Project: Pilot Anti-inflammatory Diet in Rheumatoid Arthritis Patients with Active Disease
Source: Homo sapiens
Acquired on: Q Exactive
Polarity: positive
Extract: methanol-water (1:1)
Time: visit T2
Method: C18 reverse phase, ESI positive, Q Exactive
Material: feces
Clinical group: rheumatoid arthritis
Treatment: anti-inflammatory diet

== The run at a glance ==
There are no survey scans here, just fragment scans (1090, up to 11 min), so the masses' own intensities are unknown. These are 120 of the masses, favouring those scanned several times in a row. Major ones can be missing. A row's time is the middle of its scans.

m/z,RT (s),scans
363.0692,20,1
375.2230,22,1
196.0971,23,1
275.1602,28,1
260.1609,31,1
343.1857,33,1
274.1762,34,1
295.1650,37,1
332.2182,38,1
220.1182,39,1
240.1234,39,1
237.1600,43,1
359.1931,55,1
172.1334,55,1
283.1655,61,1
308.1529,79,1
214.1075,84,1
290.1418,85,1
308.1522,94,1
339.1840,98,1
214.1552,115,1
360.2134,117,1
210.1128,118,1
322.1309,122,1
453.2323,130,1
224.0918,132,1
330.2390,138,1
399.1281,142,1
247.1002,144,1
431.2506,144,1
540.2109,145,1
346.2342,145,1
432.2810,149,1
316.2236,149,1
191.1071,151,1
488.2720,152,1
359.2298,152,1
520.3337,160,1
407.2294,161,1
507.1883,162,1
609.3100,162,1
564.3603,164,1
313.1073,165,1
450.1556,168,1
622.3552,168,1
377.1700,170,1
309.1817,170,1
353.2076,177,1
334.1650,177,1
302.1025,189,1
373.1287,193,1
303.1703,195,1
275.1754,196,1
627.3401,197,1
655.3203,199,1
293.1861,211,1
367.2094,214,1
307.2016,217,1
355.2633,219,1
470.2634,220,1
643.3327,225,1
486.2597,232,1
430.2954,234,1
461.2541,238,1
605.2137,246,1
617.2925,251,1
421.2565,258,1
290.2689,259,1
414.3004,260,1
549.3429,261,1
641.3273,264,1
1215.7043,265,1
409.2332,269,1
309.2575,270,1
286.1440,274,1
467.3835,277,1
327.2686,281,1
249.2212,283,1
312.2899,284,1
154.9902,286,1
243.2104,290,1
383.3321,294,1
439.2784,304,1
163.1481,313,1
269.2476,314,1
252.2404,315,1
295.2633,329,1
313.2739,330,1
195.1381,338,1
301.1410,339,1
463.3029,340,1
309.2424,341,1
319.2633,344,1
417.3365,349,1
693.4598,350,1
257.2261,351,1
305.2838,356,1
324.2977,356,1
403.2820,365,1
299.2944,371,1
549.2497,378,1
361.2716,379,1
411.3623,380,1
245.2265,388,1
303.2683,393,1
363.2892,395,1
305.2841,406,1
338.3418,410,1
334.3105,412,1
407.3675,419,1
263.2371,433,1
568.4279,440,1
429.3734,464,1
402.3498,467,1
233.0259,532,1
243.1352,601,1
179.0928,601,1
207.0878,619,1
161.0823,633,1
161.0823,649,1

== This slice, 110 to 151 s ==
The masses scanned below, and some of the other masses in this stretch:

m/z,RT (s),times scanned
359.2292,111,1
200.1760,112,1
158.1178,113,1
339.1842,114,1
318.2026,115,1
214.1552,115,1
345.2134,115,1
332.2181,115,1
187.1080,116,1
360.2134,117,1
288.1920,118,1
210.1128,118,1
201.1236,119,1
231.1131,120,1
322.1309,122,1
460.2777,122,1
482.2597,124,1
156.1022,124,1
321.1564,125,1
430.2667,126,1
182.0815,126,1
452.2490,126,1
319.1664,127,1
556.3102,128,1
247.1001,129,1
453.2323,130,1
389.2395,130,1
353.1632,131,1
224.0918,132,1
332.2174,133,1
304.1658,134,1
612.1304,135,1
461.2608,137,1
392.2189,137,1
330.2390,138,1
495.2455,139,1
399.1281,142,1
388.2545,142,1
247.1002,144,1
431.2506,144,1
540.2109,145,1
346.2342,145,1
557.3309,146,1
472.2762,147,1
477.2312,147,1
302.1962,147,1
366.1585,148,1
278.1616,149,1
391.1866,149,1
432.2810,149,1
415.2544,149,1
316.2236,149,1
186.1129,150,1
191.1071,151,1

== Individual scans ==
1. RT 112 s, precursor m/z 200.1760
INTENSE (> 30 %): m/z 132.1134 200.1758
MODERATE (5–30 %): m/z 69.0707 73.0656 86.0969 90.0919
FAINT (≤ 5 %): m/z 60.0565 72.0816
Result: Ion C10H22N3O+, likely [M+H]+ of C10H21N3O; structure open.
Ranked candidates for C10H21N3O [M+H]+: CC(C)=CCNC(=N)NCCCCO (in silico), p=0.13; CC(C)=CCN(CCCCO)C(=N)N (in silico), p=0.03; other, p=0.84
Peaks: 69.0707: C5H9+; 73.0656: C4H9O+; 86.0969: C5H12N+; 90.0919: C4H12NO+; 132.1134: C5H14N3O+ (C5H8 lost); 200.1758: C10H22N3O+ (precursor)

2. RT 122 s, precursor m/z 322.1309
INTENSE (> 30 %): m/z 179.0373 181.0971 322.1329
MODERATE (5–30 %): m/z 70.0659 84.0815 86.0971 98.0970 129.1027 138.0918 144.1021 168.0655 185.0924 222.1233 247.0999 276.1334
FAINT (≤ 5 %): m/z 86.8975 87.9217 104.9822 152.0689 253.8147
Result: Ion C16H21ClN3O2+, likely [M+H]+ of C16H20ClN3O2; structure open.
Ranked candidates for C16H20ClN3O2 [M+H]+: CC(CCCNC(=O)CO)Nc1ccnc2cc(Cl)ccc12, p=0.23; CC(CCCNCC(=O)O)Nc1ccnc2cc(Cl)ccc12 (in silico), p=0.07; other, p=0.70
Peaks: 70.0659: C4H8N+; 84.0815: C5H10N+; 86.0971: C5H12N+; 98.0970: C6H12N+; 129.1027: C6H13N2O+; 138.0918: C8H12NO+; 144.1021: C7H14NO2+; 179.0373: C9H8ClN2+; 181.0971: C9H13N2O2+; 247.0999: C14H16ClN2+ (C2H5NO2 lost); 322.1329: C16H21ClN3O2+ (precursor)

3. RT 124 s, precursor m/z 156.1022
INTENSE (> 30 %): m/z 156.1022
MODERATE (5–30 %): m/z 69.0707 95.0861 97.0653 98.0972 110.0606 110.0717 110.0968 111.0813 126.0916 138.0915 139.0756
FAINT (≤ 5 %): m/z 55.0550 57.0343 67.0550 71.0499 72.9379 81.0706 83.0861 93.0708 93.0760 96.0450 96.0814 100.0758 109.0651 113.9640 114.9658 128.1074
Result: The ion is C8H14NO2+.
Peaks: 55.0550: C4H7+; 57.0343: C3H5O+ (C5H9NO lost); 67.0550: C5H7+ (C3H7NO2 lost); 69.0707: C5H9+ (C3H5NO2 lost); 71.0499: C4H7O+ (C4H7NO lost); 81.0706: C6H9+ (C2H5NO2 lost); 83.0861: C6H11+ (C2H3NO2 lost); 93.0708: C7H9+ (CH5NO2 lost); 95.0861: C7H11+ (CH3NO2 lost); 96.0450: C5H6NO+ (C3H8O lost); 96.0814: C6H10N+ (C2H4O2 lost); 97.0653: C6H9O+ (C2H5NO lost); 98.0972: C6H12N+ (C2H2O2 lost); 100.0758: C5H10NO+ (C3H4O lost); 109.0651: C7H9O+ (CH5NO lost); 110.0606: C6H8NO+ (C2H6O lost); 110.0968: C7H12N+ (CH2O2 lost); 111.0813: C7H11O+ (CH3NO lost); 126.0916: C7H12NO+ (CH2O lost); 128.1074: C7H14NO+ (CO lost); 138.0915: C8H12NO+ (H2O lost); 139.0756: C8H11O2+ (NH3 lost); 156.1022: C8H14NO2+ (precursor)

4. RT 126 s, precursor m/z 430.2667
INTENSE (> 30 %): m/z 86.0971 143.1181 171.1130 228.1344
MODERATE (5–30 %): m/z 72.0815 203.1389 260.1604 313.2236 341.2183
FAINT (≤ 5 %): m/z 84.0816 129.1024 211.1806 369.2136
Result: Ion C19H36N5O6+, likely [M+H]+ of C19H35N5O6; structure open. Class: Carboxylic acids and derivatives.
Peaks: 72.0815: C4H10N+; 86.0971: C5H12N+; 143.1181: C7H15N2O+; 171.1130: C8H15N2O2+; 203.1389: C9H19N2O3+; 228.1344: C10H18N3O3+; 260.1604: C11H22N3O4+; 313.2236: C15H29N4O3+; 341.2183: C16H29N4O4+ (C3H7NO2 lost)

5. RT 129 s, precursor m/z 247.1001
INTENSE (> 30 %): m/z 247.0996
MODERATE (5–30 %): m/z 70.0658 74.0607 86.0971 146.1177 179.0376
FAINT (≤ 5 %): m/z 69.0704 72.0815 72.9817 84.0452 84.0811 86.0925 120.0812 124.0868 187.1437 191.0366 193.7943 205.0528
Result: Ion C14H16ClN2+, likely [M+H]+ of C14H15ClN2; structure open.
Ranked candidates for C14H15ClN2 [M+H]+: 7-chloro-N-pent-4-en-2-ylquinolin-4-amine, C=CCC(C)Nc1ccnc2cc(Cl)ccc12, p=0.25; other, p=0.75
Peaks: 69.0704: C5H9+; 70.0658: C4H8N+; 72.0815: C4H10N+; 84.0811: C5H10N+; 86.0971: C5H12N+; 120.0812: C8H10N+; 179.0376: C9H8ClN2+ (C5H8 lost); 191.0366: C10H8ClN2+ (C4H8 lost); 205.0528: C11H10ClN2+ (C3H6 lost); 247.0996: C14H16ClN2+ (precursor)

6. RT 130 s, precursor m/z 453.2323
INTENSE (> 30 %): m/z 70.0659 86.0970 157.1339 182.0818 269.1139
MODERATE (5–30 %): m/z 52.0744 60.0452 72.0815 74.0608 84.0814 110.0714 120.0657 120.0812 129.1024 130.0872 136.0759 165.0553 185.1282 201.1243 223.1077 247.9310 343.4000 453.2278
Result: Ion C19H34N4NaO7+, likely [M+Na]+ of C19H34N4O7; structure open. This ion alone may not settle the call.
Peaks: 60.0452: C2H6NO+; 70.0659: C4H8N+; 72.0815: C4H10N+; 74.0608: C3H8NO+; 84.0814: C5H10N+; 86.0970: C5H12N+; 110.0714: C5H8N3+; 120.0657: C4H10NO3+; 120.0812: C8H10N+; 129.1024: C6H13N2O+; 130.0872: C6H12NO2+; 136.0759: C8H10NO+; 157.1339: C8H17N2O+; 165.0553: C9H9O3+; 182.0818: C9H12NO3+; 185.1282: C9H17N2O2+; 201.1243: C9H17N2O3+; 223.1077: C11H15N2O3+; 269.1139: C12H17N2O5+; 453.2278: C19H34N4NaO7+ (precursor)

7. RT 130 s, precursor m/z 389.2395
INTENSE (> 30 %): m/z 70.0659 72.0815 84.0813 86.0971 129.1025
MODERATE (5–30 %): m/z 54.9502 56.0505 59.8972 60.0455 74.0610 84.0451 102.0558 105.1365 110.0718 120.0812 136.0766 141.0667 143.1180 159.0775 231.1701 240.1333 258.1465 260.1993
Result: Ion C17H33N4O6+, likely [M+H]+ of C17H32N4O6; structure open. Class: Polypeptides.
Peaks: 56.0505: C3H6N+; 60.0455: C2H6NO+; 70.0659: C4H8N+; 72.0815: C4H10N+; 74.0610: C3H8NO+; 84.0451: C4H6NO+; 84.0813: C5H10N+; 86.0971: C5H12N+; 102.0558: C4H8NO2+; 110.0718: C5H8N3+; 120.0812: C8H10N+; 129.1025: C6H13N2O+; 136.0766: C8H10NO+; 141.0667: C6H9N2O2+; 143.1180: C7H15N2O+; 159.0775: C6H11N2O3+; 231.1701: C11H23N2O3+

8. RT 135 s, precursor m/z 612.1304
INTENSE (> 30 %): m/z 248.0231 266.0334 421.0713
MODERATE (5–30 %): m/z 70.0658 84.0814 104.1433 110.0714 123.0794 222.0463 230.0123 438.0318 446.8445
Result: Low-mass fragments fit 110.0714 C5H8N3+, 84.0814 C5H10N+, 70.0658 C4H8N+. Formula: undetermined. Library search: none.

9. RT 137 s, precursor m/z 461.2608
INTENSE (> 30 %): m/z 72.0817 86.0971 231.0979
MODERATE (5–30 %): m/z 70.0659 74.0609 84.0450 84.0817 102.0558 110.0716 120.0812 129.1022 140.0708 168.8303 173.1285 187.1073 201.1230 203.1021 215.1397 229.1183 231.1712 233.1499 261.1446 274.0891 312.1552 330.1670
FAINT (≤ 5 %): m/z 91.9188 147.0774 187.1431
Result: Ion C20H37N4O8+, likely [M+H]+ of C20H36N4O8; structure open.
Peaks: 70.0659: C4H8N+; 72.0817: C4H10N+; 74.0609: C3H8NO+; 84.0450: C4H6NO+; 84.0817: C5H10N+; 86.0971: C5H12N+; 102.0558: C4H8NO2+; 110.0716: C5H8N3+; 120.0812: C8H10N+; 129.1022: C6H13N2O+; 140.0708: C7H10NO2+; 147.0774: C5H11N2O3+; 173.1285: C8H17N2O2+; 187.1073: C8H15N2O3+; 201.1230: C9H17N2O3+; 215.1397: C10H19N2O3+; 229.1183: C10H17N2O4+; 231.0979: C9H15N2O5+; 231.1712: C11H23N2O3+; 233.1499: C10H21N2O4+; 261.1446: C11H21N2O5+; 312.1552: C14H22N3O5+; 330.1670: C14H24N3O6+

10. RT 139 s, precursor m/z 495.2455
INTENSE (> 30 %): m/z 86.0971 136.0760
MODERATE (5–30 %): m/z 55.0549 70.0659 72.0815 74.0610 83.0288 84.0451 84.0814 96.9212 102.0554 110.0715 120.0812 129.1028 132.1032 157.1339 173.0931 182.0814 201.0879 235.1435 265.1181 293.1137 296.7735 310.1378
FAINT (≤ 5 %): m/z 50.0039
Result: Ion C23H35N4O8+, likely [M+H]+ of C23H34N4O8; structure open. This scan alone may not settle the call.
Ranked candidates for C23H34N4O8 [M+H]+: CC(C)C(N)C(=O)NC(C(=O)NC(CCC(=O)O)C(=O)NC(Cc1ccccc1)C(=O)O)C(C)O (in silico), p=0.15; other, p=0.85
Peaks: 55.0549: C4H7+; 70.0659: C4H8N+; 72.0815: C4H10N+; 74.0610: C3H8NO+; 84.0451: C4H6NO+; 84.0814: C5H10N+; 86.0971: C5H12N+; 102.0554: C4H8NO2+; 110.0715: C5H8N3+; 120.0812: C8H10N+; 129.1028: C6H13N2O+; 132.1032: C6H14NO2+; 136.0760: C8H10NO+; 157.1339: C8H17N2O+; 173.0931: C7H13N2O3+; 182.0814: C9H12NO3+; 201.0879: C8H13N2O4+; 265.1181: C13H17N2O4+; 293.1137: C14H17N2O5+

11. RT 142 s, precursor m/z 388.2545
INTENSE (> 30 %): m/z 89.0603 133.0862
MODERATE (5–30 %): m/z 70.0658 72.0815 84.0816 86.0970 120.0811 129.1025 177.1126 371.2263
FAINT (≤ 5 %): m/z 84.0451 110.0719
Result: The ion is C16H38NO9+.
Peaks: 89.0603: C4H9O2+; 133.0862: C6H13O3+; 177.1126: C8H17O4+

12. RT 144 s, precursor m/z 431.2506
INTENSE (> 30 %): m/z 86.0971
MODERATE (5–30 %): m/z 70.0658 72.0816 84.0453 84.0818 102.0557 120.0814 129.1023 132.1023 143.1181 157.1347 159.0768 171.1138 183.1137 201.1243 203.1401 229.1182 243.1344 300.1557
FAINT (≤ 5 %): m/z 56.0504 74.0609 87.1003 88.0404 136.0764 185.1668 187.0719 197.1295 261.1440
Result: Ion C19H35N4O7+, likely [M+H]+ of C19H34N4O7; structure open.
Peaks: 70.0658: C4H8N+; 72.0816: C4H10N+; 74.0609: C3H8NO+; 84.0453: C4H6NO+; 84.0818: C5H10N+; 86.0971: C5H12N+; 102.0557: C4H8NO2+; 120.0814: C8H10N+; 129.1023: C6H13N2O+; 132.1023: C6H14NO2+; 136.0764: C8H10NO+; 143.1181: C7H15N2O+; 157.1347: C8H17N2O+; 159.0768: C6H11N2O3+; 171.1138: C8H15N2O2+; 183.1137: C9H15N2O2+; 187.0719: C7H11N2O4+; 201.1243: C9H17N2O3+; 203.1401: C9H19N2O3+; 229.1182: C10H17N2O4+; 243.1344: C11H19N2O4+; 300.1557: C13H22N3O5+

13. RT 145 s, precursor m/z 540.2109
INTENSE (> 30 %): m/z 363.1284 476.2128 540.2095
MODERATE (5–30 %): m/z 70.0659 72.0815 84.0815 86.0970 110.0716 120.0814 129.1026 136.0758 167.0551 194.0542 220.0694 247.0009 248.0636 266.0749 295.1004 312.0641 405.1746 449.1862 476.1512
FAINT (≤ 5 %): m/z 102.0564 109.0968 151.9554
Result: Best ion formula, uncertain: C21H35N5NaO8S+. This ion alone may not settle the call.
Peaks: 70.0659: C4H8N+; 72.0815: C4H10N+; 84.0815: C5H10N+; 86.0970: C5H12N+; 110.0716: C5H8N3+; 120.0814: C8H10N+; 129.1026: C6H13N2O+; 136.0758: C8H10NO+; 194.0542: C6H9N3NaO3+; 220.0694: C8H11N3NaO3+; 248.0636: C6H10N5O6+; 312.0641: C10H15N3NaO5S+; 363.1284: C14H20N4NaO6+; 405.1746: C17H26N4NaO6+; 449.1862: C21H29N4O5S+; 476.2128: C20H31N5NaO7+ (CH4OS lost); 540.2095: C21H35N5NaO8S+ (precursor)

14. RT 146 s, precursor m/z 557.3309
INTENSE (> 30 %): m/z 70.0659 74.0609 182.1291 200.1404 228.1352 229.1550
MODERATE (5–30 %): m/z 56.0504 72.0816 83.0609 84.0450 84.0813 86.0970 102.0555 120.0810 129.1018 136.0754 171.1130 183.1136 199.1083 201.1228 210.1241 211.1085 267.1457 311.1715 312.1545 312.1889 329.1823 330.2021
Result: Ion C25H45N6O8+, likely [M+H]+ of C25H44N6O8; structure open.
Peaks: 56.0504: C3H6N+; 70.0659: C4H8N+; 72.0816: C4H10N+; 74.0609: C3H8NO+; 83.0609: C4H7N2+; 84.0450: C4H6NO+; 84.0813: C5H10N+; 86.0970: C5H12N+; 102.0555: C4H8NO2+; 120.0810: C8H10N+; 129.1018: C6H13N2O+; 136.0754: C8H10NO+; 171.1130: C8H15N2O2+; 182.1291: C9H16N3O+; 183.1136: C9H15N2O2+; 199.1083: C9H15N2O3+; 200.1404: C9H18N3O2+; 210.1241: C10H16N3O2+; 211.1085: C10H15N2O3+; 228.1352: C10H18N3O3+; 229.1550: C11H21N2O3+; 267.1457: C12H19N4O3+; 312.1889: C10H26N5O6+; 329.1823: C14H25N4O5+

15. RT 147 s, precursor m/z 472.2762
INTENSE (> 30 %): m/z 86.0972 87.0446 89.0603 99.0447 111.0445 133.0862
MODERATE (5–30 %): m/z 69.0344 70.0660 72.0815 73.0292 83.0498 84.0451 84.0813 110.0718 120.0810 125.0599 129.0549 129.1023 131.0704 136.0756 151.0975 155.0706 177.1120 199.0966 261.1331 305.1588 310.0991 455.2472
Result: The ion is C20H42NO11+.
Peaks: 69.0344: C4H5O+; 73.0292: C3H5O2+; 83.0498: C5H7O+; 87.0446: C4H7O2+; 89.0603: C4H9O2+; 99.0447: C5H7O2+; 111.0445: C6H7O2+; 125.0599: C7H9O2+; 129.0549: C6H9O3+; 131.0704: C6H11O3+; 133.0862: C6H13O3+; 151.0975: C6H15O4+; 155.0706: C8H11O3+; 177.1120: C8H17O4+; 199.0966: C10H15O4+

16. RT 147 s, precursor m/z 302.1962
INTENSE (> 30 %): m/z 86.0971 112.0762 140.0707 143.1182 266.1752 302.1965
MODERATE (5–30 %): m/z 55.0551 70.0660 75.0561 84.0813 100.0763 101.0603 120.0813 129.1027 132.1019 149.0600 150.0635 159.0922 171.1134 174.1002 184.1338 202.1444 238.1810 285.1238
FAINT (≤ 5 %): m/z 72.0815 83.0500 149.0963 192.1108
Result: Ion C15H28NO5+, likely [M+H]+ of C15H27NO5; structure open. This scan alone may not settle the call.
Peaks: 55.0551: C4H7+; 70.0660: C4H8N+; 72.0815: C4H10N+; 83.0500: C5H7O+; 84.0813: C5H10N+; 86.0971: C5H12N+; 100.0763: C5H10NO+; 101.0603: C5H9O2+; 112.0762: C6H10NO+; 120.0813: C8H10N+; 132.1019: C6H14NO2+; 140.0707: C7H10NO2+; 149.0600: C9H9O2+; 149.0963: C10H13O+; 184.1338: C10H18NO2+; 202.1444: C10H20NO3+; 238.1810: C14H24NO2+ (CH2O2 + H2O lost); 266.1752: C15H24NO3+ (2 H2O lost); 302.1965: C15H28NO5+ (precursor)

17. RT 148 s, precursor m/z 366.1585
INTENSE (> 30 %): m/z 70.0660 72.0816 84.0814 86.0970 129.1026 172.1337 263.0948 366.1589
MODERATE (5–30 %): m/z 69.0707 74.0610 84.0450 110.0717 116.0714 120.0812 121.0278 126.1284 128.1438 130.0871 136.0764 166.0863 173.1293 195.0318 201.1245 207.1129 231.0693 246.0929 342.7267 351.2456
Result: Low-mass fragments fit 173.1293 C8H17N2O2+, 172.1337 C9H18NO2+, 136.0764 C8H10NO+, 130.0871 C6H12NO2+, 129.1026 C6H13N2O+, 128.1438 C8H18N+, 126.1284 C8H16N+, 120.0812 C8H10N+, 116.0714 C5H10NO2+, 110.0717 C5H8N3+, 86.0970 C5H12N+, 84.0814 C5H10N+, 84.0450 C4H6NO+, 72.0816 C4H10N+. Possible markers: 136.0764 (tyrosine immonium), 120.0812 (phenylalanine immonium), 110.0717 (histidine immonium). Ranked ion formulas (unconfirmed): C18H25ClN3O3+ 0.14. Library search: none.

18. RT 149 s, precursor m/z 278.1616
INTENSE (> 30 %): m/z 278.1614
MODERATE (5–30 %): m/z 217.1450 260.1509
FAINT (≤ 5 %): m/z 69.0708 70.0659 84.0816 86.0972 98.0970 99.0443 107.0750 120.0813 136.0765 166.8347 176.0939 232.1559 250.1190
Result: Best ion formula, uncertain: C13H20N5O2+.
Ranked candidates for C13H19N5O2 [M+H]+: CCc1nc2ncnn2c(N)c1CCCCCC(=O)O, p=0.31; other, p=0.69
Peaks: 69.0708: C5H9+; 70.0659: C4H8N+; 84.0816: C5H10N+; 86.0972: C5H12N+; 98.0970: C6H12N+; 99.0443: C5H7O2+; 120.0813: C8H10N+; 136.0765: C8H10NO+; 176.0939: C8H10N5+; 217.1450: C12H17N4+ (CH3NO2 lost); 232.1559: C12H18N5+ (CH2O2 lost); 260.1509: C13H18N5O+ (H2O lost); 278.1614: C13H20N5O2+ (precursor)

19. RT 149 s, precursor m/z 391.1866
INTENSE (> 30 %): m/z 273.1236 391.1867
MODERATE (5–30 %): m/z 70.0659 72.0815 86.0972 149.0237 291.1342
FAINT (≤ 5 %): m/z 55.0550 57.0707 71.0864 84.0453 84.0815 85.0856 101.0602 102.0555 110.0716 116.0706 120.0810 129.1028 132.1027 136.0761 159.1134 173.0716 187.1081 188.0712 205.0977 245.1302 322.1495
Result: Best ion formula, uncertain: C20H27N2O6+. This ion alone may not settle the call.
Peaks: 55.0550: C4H7+; 70.0659: C4H8N+; 71.0864: C5H11+; 72.0815: C4H10N+; 84.0453: C4H6NO+; 84.0815: C5H10N+; 86.0972: C5H12N+; 101.0602: C5H9O2+; 120.0810: C8H10N+; 129.1028: C6H13N2O+; 132.1027: C6H14NO2+; 136.0761: C8H10NO+; 149.0237: C8H5O3+; 159.1134: C7H15N2O2+; 173.0716: C10H9N2O+; 187.1081: C8H15N2O3+; 188.0712: C11H10NO2+; 205.0977: C11H13N2O2+; 273.1236: C15H17N2O3+; 291.1342: C15H19N2O4+; 391.1867: C20H27N2O6+ (precursor)

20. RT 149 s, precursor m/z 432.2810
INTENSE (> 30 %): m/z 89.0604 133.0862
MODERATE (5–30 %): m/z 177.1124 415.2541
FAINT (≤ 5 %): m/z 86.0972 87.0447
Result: [M+NH4]+ of C18H38O10, probably Nonaethylene glycol, OCCOCCOCCOCCOCCOCCOCCOCCOCCO. Class: Organooxygen compounds.
Ranked candidates for C18H38O10 [M+NH4]+: Nonaethylene glycol, OCCOCCOCCOCCOCCOCCOCCOCCOCCO, p=0.88; other, p=0.12
Peaks: 87.0447: C4H7O2+; 89.0604: C4H9O2+ (*CCOCCO); 133.0862: C6H13O3+ (*CCOCCOCCO); 177.1124: C8H17O4+ (*CCOCCOCCOCCO); 415.2541: C18H39O10+ (NH3 lost)

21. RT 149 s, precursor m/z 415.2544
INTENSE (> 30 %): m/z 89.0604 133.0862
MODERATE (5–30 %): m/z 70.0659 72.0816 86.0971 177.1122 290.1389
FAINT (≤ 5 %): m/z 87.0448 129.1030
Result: Appears at about the same time as scan 20, and the two masses fit one molecule, C18H38O10, as [M+NH4]+ there and [M+H]+ here. Going by this scan only: Low-mass fragments fit 133.0862 C6H13O3+, 89.0604 C4H9O2+, 86.0971 C5H12N+. Possible markers: 133.0862 (polyethylene glycol unit), 89.0604 (polyethylene glycol unit), 86.0971 (leucine or isoleucine immonium). Formula: undetermined. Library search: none.

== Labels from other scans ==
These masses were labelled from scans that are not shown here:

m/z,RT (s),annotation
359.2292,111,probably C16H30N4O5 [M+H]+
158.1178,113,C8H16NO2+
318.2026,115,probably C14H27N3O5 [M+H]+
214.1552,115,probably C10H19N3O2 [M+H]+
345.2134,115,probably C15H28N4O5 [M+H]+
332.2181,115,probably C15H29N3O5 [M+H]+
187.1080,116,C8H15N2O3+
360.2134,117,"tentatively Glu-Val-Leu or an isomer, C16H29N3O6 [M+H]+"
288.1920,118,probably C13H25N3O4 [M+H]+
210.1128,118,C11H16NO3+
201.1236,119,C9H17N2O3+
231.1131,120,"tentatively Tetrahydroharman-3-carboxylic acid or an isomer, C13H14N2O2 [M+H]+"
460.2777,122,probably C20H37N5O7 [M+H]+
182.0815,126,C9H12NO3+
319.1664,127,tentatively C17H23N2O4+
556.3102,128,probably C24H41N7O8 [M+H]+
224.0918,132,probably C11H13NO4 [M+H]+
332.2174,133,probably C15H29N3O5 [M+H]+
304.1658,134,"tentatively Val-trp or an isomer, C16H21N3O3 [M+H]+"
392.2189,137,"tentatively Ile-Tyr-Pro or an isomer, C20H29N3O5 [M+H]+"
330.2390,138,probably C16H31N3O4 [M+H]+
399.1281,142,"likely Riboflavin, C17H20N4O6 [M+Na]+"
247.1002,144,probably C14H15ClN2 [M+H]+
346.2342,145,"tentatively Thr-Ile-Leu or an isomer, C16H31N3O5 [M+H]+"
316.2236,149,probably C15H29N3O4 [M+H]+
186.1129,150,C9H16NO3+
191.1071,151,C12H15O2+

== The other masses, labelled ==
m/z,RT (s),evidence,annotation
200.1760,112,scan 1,probably C10H21N3O [M+H]+
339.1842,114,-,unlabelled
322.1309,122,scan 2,probably C16H20ClN3O2 [M+H]+
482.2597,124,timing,probably [M+Na]+ of the molecule that gives 460.2777 (C20H37N5O7)
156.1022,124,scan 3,C8H14NO2+
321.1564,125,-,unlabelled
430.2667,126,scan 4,probably C19H35N5O6 [M+H]+
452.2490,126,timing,probably [M+Na]+ of the molecule that gives 430.2667 (C19H35N5O6)
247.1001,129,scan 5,probably C14H15ClN2 [M+H]+
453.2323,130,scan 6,probably C19H34N4O7 [M+Na]+
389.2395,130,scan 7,probably C17H32N4O6 [M+H]+
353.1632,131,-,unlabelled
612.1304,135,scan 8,unlabelled
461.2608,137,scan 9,probably C20H36N4O8 [M+H]+
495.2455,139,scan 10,probably C23H34N4O8 [M+H]+
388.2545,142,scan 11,C16H38NO9+
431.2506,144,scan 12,probably C19H34N4O7 [M+H]+
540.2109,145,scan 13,tentatively C21H35N5NaO8S+
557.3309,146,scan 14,probably C25H44N6O8 [M+H]+
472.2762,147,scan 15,"C20H42NO11+, in a PEG-type series, so probably a contaminant"
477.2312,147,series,"likely an ethoxylated polymer, one of a series with steps of C2H4O"
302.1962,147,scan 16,probably C15H27NO5 [M+H]+
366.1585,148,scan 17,unlabelled
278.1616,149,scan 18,tentatively C13H20N5O2+
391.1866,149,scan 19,tentatively C20H27N2O6+
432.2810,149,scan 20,"likely Nonaethylene glycol, C18H38O10 [M+NH4]+, usually a lab contaminant"
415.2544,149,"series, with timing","probably [M+H]+ of the molecule that gives 432.2810 (likely Nonaethylene glycol), usually a lab contaminant"

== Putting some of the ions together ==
- At 122 s, 2 masses probably come from one molecule, C20H37N5O7: 460.2777 [M+H]+ and 482.2597 [M+Na]+.
- At 126 s, 2 masses probably come from one molecule, C19H35N5O6: 430.2667 [M+H]+ and 452.2490 [M+Na]+.
- At 149 s, 2 masses probably come from one molecule, likely Nonaethylene glycol (C18H38O10), usually a lab contaminant: 432.2810 [M+NH4]+ and 415.2544 [M+H]+.